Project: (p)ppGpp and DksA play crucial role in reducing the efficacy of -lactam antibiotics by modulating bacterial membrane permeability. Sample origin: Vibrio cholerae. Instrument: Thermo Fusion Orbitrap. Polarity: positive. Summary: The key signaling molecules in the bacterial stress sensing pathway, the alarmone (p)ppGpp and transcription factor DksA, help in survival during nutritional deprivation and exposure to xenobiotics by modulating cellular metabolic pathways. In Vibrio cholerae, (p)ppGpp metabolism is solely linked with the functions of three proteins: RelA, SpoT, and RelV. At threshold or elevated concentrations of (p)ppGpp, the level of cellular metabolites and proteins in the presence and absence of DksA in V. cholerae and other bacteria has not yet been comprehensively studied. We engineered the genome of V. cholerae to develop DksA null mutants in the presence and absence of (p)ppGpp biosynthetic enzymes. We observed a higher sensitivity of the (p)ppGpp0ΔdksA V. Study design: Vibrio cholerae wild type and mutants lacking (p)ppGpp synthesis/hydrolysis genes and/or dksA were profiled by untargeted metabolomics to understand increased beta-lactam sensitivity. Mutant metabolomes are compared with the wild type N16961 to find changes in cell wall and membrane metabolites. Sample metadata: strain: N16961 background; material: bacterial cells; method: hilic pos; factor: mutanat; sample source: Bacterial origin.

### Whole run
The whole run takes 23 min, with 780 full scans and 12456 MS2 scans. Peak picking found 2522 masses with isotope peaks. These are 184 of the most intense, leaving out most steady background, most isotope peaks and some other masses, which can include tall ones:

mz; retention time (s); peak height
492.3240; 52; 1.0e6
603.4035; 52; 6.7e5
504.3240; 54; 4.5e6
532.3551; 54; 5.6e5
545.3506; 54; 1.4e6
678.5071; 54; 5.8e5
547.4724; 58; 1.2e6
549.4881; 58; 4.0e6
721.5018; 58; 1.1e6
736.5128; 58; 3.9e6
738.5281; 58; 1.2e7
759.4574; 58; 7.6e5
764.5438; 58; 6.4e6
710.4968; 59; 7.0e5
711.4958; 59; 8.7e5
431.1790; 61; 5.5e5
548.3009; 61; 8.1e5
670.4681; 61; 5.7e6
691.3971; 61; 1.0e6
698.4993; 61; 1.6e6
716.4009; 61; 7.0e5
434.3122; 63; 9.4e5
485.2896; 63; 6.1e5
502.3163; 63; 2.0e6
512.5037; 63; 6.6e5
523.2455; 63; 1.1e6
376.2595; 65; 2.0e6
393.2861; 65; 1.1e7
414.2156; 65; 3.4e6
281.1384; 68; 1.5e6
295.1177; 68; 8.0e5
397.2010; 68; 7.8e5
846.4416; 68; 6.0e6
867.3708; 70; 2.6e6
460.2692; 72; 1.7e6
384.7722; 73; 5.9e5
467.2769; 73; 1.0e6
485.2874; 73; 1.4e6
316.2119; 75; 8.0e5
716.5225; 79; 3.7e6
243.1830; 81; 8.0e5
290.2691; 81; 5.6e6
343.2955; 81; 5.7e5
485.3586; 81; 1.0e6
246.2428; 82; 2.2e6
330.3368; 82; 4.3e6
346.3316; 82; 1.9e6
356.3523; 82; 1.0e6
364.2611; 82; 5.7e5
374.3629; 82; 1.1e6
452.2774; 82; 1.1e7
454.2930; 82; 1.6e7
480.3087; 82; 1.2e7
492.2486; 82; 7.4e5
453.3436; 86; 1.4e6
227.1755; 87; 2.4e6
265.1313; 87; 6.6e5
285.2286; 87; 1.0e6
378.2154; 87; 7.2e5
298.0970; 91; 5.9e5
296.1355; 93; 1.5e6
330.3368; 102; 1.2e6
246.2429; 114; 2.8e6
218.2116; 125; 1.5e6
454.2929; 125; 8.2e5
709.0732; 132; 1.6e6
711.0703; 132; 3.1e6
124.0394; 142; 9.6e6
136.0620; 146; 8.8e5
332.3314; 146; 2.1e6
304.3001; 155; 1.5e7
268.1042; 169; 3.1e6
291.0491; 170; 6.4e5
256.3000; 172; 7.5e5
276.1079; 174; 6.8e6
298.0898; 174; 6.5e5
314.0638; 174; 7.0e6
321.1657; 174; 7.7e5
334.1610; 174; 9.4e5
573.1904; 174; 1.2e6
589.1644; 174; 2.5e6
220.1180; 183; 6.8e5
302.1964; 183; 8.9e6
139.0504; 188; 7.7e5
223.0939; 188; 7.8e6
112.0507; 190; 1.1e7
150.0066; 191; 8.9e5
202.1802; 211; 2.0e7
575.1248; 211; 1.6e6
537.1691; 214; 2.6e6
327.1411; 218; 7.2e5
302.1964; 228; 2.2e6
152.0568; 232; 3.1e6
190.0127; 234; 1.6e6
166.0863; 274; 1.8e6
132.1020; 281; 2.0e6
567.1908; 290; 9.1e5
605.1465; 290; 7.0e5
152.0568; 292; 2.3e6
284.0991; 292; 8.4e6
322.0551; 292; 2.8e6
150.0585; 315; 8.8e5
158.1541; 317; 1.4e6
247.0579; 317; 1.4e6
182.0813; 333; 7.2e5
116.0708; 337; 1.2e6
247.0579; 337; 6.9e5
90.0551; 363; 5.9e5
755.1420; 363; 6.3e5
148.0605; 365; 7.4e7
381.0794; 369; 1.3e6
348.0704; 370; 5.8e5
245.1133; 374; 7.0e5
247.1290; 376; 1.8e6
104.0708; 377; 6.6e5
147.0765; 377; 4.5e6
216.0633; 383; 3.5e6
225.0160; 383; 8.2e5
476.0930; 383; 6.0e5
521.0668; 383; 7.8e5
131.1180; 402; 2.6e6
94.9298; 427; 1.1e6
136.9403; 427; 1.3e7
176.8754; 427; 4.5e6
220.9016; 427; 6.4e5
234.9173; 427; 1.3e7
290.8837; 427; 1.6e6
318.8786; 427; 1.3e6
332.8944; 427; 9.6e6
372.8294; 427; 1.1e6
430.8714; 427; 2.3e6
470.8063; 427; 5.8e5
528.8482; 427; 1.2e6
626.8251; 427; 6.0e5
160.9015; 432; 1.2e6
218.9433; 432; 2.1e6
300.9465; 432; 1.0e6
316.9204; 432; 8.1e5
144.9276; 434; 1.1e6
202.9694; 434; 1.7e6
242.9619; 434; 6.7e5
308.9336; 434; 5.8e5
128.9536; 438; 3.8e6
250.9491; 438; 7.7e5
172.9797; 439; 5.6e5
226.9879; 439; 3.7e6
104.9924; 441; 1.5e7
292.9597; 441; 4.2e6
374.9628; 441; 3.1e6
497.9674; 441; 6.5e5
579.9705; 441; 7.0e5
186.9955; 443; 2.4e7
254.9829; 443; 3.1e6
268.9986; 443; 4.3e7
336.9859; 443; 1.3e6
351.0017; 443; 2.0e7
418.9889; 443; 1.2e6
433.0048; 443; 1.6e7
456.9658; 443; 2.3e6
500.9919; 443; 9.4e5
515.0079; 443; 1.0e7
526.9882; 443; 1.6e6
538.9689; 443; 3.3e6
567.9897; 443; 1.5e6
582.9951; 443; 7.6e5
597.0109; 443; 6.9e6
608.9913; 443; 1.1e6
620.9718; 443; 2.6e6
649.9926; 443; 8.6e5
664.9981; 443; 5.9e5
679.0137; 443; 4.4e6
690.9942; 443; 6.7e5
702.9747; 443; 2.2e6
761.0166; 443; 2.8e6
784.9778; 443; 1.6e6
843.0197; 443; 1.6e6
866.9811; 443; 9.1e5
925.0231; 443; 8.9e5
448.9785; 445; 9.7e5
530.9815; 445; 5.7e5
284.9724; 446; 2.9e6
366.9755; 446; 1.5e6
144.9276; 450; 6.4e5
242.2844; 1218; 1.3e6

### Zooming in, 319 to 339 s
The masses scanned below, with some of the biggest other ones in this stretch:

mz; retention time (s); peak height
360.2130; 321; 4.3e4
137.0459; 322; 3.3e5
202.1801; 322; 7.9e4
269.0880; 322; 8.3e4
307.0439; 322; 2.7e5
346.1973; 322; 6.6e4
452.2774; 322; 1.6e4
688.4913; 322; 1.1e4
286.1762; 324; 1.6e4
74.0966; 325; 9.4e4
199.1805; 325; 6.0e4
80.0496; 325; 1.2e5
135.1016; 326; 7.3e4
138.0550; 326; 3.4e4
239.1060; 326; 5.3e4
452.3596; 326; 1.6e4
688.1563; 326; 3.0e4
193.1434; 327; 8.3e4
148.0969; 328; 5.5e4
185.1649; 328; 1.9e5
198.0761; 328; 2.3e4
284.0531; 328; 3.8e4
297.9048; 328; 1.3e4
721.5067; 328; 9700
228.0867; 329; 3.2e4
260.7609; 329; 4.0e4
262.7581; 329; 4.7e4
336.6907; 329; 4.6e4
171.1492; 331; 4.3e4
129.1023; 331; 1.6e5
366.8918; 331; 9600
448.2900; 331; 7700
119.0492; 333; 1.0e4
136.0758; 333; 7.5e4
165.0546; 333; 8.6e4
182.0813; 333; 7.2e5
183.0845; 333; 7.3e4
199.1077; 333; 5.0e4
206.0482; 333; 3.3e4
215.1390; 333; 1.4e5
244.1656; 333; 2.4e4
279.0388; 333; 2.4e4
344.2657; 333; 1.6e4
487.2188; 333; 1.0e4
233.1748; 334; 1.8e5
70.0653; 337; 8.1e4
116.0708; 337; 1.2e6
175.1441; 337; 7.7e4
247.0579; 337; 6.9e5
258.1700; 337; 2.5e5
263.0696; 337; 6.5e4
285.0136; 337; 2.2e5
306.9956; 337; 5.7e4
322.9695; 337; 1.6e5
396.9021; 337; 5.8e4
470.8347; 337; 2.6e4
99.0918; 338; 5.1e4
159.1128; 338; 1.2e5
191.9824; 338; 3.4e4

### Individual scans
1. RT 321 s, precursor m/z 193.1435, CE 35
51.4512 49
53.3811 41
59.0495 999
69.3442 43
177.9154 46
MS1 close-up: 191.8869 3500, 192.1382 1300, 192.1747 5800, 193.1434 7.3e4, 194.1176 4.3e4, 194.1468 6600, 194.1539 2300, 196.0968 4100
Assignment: The ion is C9H21O4+. This scan alone may not settle the call. Confidence 0.96.
Fragment ions:
- 59.0495: C3H7O+

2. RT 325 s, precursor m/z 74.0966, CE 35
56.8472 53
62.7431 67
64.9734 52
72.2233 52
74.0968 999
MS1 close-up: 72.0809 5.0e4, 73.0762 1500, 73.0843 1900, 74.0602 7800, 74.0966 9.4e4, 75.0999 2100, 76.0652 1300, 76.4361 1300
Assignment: Ion formula probably C4H12N+. This scan alone may not settle the call.

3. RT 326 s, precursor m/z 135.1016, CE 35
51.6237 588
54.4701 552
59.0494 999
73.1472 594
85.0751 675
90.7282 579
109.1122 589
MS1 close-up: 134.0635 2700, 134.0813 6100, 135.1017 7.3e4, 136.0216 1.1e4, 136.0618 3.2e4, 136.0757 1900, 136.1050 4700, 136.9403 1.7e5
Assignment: C6H15O3+; most likely C6H14O3 as [M+H]+. No structure assigned. Much of the strong signal is not assigned to this ion.

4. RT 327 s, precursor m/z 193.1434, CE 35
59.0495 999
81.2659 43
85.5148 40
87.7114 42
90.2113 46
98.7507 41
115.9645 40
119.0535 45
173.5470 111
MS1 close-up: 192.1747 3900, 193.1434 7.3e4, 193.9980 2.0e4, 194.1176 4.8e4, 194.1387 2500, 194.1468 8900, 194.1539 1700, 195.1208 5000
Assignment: The ion is C9H21O4+. Confidence 0.97.
Fragment ions:
- 59.0495: C3H7O+

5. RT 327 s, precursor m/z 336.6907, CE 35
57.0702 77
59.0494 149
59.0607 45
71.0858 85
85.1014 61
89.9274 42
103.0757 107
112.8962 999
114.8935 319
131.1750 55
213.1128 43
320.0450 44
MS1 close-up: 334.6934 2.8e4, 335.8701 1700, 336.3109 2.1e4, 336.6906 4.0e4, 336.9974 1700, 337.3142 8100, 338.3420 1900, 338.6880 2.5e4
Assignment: Likely inorganic or metal-containing ion. Confidence 0.80.

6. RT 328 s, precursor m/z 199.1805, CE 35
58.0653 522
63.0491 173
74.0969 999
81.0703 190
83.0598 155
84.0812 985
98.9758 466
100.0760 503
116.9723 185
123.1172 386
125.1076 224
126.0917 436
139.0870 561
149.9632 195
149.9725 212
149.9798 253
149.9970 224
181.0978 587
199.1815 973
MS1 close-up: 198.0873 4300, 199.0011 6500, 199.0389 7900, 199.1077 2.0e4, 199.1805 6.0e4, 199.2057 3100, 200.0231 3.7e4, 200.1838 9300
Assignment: Likely N-(2,2,6,6-tetramethylpiperidin-4-yl)acetamide, CC(=O)NC1CC(C)(C)NC(C)(C)C1 (C11H22N2O, [M+H]+). Confidence 0.70.
Chance of each structure for C11H22N2O [M+H]+:
- N-(2,2,6,6-tetramethylpiperidin-4-yl)acetamide, CC(=O)NC1CC(C)(C)NC(C)(C)C1 0.70
- none of these 0.30
Fragment ions:
- 199.1815: precursor
- 126.0917: C7H12NO+
- 125.1076: C7H13N2+
- 123.1172: C9H15+
- 100.0760: C5H10NO+
- 84.0812: C5H10N+ tetrahydropyridinium (piperidine type)
- 83.0598: C4H7N2+
- 81.0703: C6H9+
- 74.0969: C4H12N+
- 58.0653: C3H8N+

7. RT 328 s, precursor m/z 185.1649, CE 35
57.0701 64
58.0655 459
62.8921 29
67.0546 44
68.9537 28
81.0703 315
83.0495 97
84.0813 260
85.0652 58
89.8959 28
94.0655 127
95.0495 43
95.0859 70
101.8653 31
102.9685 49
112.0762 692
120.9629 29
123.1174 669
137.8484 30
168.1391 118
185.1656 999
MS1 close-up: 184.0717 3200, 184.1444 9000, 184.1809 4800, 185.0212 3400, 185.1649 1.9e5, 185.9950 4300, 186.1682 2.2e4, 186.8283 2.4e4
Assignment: The ion is C10H21N2O+. Confidence 1.00.
Fragment ions:
- 185.1656: precursor
- 168.1391: C10H18NO+
- 123.1174: C9H15+
- 112.0762: C6H10NO+
- 95.0859: C7H11+
- 95.0495: C6H7O+
- 94.0655: C6H8N+
- 85.0652: C5H9O+
- 84.0813: C5H10N+
- 83.0495: C5H7O+
- 81.0703: C6H9+
- 67.0546: C5H7+
- 58.0655: C3H8N+
- 57.0701: C4H9+

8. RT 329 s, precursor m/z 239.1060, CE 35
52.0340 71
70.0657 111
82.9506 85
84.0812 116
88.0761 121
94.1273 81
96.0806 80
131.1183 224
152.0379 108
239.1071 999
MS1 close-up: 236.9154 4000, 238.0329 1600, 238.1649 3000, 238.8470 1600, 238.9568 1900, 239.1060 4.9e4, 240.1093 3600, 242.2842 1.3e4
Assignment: 4-(2-Hydroxyethyl)-1-piperazineethanesulfonic acid, O=S(=O)(O)CCN1CCN(CCO)CC1; C8H18N2O4S, [M+H]+. No standard was run. Confidence 0.98. Class: Diazinanes.
Chance of each structure for C8H18N2O4S [M+H]+:
- 4-(2-Hydroxyethyl)-1-piperazineethanesulfonic acid, O=S(=O)(O)CCN1CCN(CCO)CC1 0.98
- none of these 0.02
Fragment ions:
- 239.1071: precursor
- 152.0379: C4H10NO3S+
- 131.1183: C6H15N2O+ from *N1CCN(CCO)CC1
- 96.0806: C6H10N+
- 88.0761: C4H10NO+
- 84.0812: C5H10N+
- 70.0657: C4H8N+

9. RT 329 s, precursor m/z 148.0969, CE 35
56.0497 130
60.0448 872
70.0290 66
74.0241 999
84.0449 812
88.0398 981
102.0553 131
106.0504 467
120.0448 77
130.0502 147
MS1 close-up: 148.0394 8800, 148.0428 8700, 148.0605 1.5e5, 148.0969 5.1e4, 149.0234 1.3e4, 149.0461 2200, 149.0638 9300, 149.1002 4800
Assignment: The ion is C6H14NO3+. Confidence 1.00. Class: Carboxylic acids and derivatives.
Fragment ions:
- 106.0504: C3H8NO3+
- 102.0553: C4H8NO2+
- 88.0398: C3H6NO2+
- 84.0449: C4H6NO+
- 74.0241: C2H4NO2+
- 70.0290: C3H4NO+
- 60.0448: C2H6NO+
- 56.0497: C3H6N+

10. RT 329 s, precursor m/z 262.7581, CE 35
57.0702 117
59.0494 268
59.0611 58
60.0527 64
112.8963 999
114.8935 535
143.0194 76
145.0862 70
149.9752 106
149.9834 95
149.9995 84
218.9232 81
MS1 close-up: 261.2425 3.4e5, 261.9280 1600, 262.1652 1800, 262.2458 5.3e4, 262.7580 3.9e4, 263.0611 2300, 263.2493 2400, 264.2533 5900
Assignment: Unassigned. The spectrum may be mixed.

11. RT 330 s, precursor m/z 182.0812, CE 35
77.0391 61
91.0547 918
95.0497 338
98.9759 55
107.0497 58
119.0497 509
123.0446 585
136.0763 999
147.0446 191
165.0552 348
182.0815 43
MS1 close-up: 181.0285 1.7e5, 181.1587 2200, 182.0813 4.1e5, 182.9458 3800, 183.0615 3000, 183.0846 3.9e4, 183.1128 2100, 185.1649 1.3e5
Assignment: Level 2: Tyrosine | C9H11NO3 | [M+H]+ | NC(Cc1ccc(O)cc1)C(=O)O A positional isomer or stereoisomer could give the same spectrum. (Organic acids and derivatives > Carboxylic acids and derivatives).
Fragment ions:
- 182.0815: precursor
- 165.0552: C9H9O3+
- 147.0446: C9H7O2+
- 136.0763: C8H10NO+
- 123.0446: C7H7O2+
- 119.0497: C8H7O+
- 107.0497: C7H7O+
- 95.0497: C6H7O+
- 91.0547: C7H7+

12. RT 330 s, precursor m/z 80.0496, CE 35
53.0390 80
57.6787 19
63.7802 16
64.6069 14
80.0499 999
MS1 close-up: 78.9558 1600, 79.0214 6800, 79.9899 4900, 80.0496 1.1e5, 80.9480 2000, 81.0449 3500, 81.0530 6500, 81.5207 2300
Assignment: The ion is C5H6N+. This scan alone may not settle the call. Confidence 0.97.
Fragment ions:
- 80.0499: precursor
- 53.0390: C4H5+

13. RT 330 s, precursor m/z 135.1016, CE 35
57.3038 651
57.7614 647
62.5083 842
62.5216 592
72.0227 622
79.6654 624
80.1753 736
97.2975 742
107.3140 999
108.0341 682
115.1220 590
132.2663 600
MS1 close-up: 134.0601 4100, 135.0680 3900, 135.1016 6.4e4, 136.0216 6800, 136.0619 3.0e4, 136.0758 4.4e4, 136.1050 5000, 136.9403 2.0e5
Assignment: Ion formula probably C6H15O3+. Much of the strong signal is not assigned to this ion.

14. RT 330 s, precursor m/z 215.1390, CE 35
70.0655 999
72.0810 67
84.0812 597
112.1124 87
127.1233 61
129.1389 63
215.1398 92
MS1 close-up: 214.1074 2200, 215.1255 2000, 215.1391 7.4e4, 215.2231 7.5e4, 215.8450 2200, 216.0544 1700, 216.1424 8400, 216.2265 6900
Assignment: C10H19N2O3+; most likely C10H18N2O3 as [M+H]+. No structure assigned. Confidence 0.92.
Fragment ions:
- 215.1398: precursor
- 129.1389: C7H17N2+
- 127.1233: C7H15N2+
- 112.1124: C7H14N+
- 84.0812: C5H10N+
- 72.0810: C4H10N+
- 70.0655: C4H8N+

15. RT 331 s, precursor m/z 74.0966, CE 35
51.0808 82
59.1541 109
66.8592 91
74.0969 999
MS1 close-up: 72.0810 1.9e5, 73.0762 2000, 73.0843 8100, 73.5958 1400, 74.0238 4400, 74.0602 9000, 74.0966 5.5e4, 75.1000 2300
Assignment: The ion is C4H12N+. This scan alone may not settle the call.

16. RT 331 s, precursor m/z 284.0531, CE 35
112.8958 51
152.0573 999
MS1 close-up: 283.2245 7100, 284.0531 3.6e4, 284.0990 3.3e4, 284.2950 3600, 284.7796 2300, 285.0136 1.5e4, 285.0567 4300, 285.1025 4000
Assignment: Ion formula probably C10H15KNO6+. This ion alone may not settle the call. Much of the strong signal is not assigned to this ion. The spectrum may be mixed.

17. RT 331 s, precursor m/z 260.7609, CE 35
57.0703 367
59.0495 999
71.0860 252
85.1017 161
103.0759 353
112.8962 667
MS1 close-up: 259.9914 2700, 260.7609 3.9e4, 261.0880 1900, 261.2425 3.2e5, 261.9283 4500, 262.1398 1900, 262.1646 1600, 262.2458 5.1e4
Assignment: No annotation. The spectrum may be mixed.

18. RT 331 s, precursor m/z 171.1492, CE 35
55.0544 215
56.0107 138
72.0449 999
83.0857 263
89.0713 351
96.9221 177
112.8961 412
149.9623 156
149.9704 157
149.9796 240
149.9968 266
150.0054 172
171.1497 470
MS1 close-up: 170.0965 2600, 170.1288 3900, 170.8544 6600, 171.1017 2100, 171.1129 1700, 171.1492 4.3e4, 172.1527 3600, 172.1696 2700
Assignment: [M+H]+ of C9H18N2O; best candidate, uncertain: 3-Cyclohexyl-1,1-dimethylurea, CN(C)C(=O)NC1CCCCC1. This scan alone may not settle the call. Confidence 0.51.
Chance of each structure for C9H18N2O [M+H]+:
- 3-Cyclohexyl-1,1-dimethylurea, CN(C)C(=O)NC1CCCCC1 0.51
- N,N,4,4,6-pentamethyl-5,6-dihydro-1,3-oxazin-2-amine, CC1CC(C)(C)N=C(N(C)C)O1 0.06
- none of these 0.43
Fragment ions:
- 171.1497: precursor
- 89.0713: C3H9N2O+
- 83.0857: C6H11+
- 72.0449: C3H6NO+
- 55.0544: C4H7+

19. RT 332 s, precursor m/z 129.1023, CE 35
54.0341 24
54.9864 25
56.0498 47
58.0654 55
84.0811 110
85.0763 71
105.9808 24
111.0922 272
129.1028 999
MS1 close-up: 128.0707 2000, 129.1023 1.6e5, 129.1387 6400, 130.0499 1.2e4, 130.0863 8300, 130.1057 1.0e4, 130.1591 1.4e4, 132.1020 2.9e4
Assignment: C6H13N2O+; most likely C6H12N2O as [M+H]+. No structure assigned. Confidence 0.85.
Chance of each structure for C6H12N2O [M+H]+:
- 1-(1,4,5,6-tetrahydropyrimidin-2-yl)ethanol, CC(O)C1=NCCCN1 0.11
- none of these 0.89
Fragment ions:
- 129.1028: precursor
- 111.0922: C6H11N2+
- 85.0763: C4H9N2+
- 84.0811: C5H10N+
- 58.0654: C3H8N+
- 56.0498: C3H6N+
- 54.0341: C3H4N+

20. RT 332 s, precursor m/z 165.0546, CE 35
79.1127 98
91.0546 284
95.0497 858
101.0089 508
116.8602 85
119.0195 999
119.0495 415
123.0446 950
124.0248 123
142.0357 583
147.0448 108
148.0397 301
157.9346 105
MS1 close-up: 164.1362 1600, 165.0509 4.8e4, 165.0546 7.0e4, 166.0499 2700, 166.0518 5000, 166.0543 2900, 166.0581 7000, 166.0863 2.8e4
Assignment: Elutes with scan 11, and together they fit one molecule, C9H11NO3, as [M+H]+ there and [M+H-NH3]+ here. So this ion is probably C9H9O3+.

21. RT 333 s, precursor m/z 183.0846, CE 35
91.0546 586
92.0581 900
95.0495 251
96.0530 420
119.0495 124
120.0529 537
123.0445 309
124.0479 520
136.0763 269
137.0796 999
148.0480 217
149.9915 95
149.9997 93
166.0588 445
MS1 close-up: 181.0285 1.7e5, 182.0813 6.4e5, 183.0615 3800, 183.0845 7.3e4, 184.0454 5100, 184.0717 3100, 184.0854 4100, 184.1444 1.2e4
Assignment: The ion is C9H12NO3+. The selected precursor is its M+1 isotope peak.

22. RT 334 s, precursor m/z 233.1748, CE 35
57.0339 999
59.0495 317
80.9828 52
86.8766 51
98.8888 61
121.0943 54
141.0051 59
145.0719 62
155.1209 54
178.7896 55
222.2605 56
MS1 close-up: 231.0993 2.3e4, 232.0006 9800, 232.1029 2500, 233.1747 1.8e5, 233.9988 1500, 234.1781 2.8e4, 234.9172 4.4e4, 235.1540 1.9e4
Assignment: Ion formula probably C12H25O4+. Confidence 0.76.
Fragment ions:
- 59.0495: C3H7O+
- 57.0339: C3H5O+

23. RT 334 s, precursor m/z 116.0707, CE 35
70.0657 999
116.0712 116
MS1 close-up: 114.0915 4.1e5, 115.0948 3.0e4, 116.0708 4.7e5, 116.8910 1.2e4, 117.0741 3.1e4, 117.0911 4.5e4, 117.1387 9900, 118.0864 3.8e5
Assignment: C5H10NO2+; most likely C5H9NO2 as [M+H]+. No structure assigned. This scan alone may not settle the call. Confidence 0.73.
Chance of each structure for C5H9NO2 [M+H]+:
- Proline, O=C(O)C1CCCN1 0.32
- Allylglycine, C=CCC(N)C(=O)O 0.03
- none of these 0.65
Fragment ions:
- 116.0712: precursor
- 70.0657: C4H8N+

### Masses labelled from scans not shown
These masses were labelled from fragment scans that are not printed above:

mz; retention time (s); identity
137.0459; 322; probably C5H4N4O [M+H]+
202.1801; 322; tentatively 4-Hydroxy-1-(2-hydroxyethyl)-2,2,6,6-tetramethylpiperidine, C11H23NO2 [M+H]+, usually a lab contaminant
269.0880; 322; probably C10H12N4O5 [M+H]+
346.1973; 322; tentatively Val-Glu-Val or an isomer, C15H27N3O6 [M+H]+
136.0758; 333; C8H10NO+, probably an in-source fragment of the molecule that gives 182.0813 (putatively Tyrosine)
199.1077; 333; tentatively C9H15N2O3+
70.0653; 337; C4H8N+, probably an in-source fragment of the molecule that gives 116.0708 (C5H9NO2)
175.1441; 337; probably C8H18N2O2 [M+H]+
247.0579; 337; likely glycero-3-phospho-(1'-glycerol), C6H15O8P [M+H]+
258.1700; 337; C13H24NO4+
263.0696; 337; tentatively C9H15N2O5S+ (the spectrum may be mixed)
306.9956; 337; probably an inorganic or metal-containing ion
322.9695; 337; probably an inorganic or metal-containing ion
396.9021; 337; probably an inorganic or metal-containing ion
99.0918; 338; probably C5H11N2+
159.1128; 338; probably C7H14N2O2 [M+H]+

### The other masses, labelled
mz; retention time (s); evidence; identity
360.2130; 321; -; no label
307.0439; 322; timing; probably [M+K]+ of the molecule that gives 269.0880 (C10H12N4O5)
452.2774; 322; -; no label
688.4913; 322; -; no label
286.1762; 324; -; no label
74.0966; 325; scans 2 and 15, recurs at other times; tentatively C4H12N+ (perhaps background, or a peak's tail)
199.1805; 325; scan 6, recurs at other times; likely N-(2,2,6,6-tetramethylpiperidin-4-yl)acetamide, C11H22N2O [M+H]+, usually a lab contaminant (perhaps background, or a peak's tail)
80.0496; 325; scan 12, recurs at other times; probably C5H6N+ (perhaps background, or a peak's tail)
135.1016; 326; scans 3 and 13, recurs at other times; probably C6H14O3 [M+H]+ (the spectrum may be mixed) (perhaps background, or a peak's tail)
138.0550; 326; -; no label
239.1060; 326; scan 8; 4-(2-Hydroxyethyl)-1-piperazineethanesulfonic acid, C8H18N2O4S [M+H]+, usually a lab contaminant
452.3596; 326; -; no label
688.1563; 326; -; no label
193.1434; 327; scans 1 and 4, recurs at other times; probably C9H21O4+ (perhaps background, or a peak's tail)
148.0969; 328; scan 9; C6H14NO3+
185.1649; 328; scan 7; C10H21N2O+
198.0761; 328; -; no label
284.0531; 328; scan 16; tentatively C10H15KNO6+ (the spectrum may be mixed)
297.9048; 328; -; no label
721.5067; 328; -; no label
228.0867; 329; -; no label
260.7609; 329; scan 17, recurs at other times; no label (perhaps background, or a peak's tail)
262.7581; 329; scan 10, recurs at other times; no label (perhaps background, or a peak's tail)
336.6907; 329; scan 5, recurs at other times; probably an inorganic or metal-containing ion (perhaps background, or a peak's tail)
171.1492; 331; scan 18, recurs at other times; tentatively 3-Cyclohexyl-1,1-dimethylurea, C9H18N2O [M+H]+ (perhaps background, or a peak's tail)
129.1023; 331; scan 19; probably C6H12N2O [M+H]+
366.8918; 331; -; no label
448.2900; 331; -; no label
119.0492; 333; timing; probably an in-source fragment of the molecule that gives 182.0813 (putatively Tyrosine)
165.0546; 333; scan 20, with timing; probably [M+H-NH3]+ of the molecule that gives 182.0813 (putatively Tyrosine)
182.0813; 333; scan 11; putatively Tyrosine, C9H11NO3 [M+H]+
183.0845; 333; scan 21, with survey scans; probably an isotope peak of 182.0813
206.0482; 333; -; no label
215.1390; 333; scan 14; probably C10H18N2O3 [M+H]+
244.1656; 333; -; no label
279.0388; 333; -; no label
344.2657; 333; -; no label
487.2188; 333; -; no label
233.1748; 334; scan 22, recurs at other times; tentatively C12H25O4+ (perhaps background, or a peak's tail)
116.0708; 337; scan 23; probably C5H9NO2 [M+H]+
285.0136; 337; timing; probably [M+K]+ of the molecule that gives 247.0579 (likely glycero-3-phospho-(1'-glycerol))
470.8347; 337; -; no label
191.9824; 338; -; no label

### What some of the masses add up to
- At 322 s, 2 masses probably come from one molecule, C10H12N4O5: 269.0880 [M+H]+ and 307.0439 [M+K]+.
- At 333 s, 4 masses probably come from one molecule, putatively Tyrosine (C9H11NO3): 182.0813 [M+H]+, 165.0546 [M+H-NH3]+, 119.0492 fragment and 136.0758 fragment.
- At 337 s, 2 masses probably come from one molecule, likely glycero-3-phospho-(1'-glycerol) (C6H15O8P): 247.0579 [M+H]+ and 285.0136 [M+K]+.
- At 337 s, 2 masses probably come from one molecule, C5H9NO2: 116.0708 [M+H]+ and 70.0653 fragment.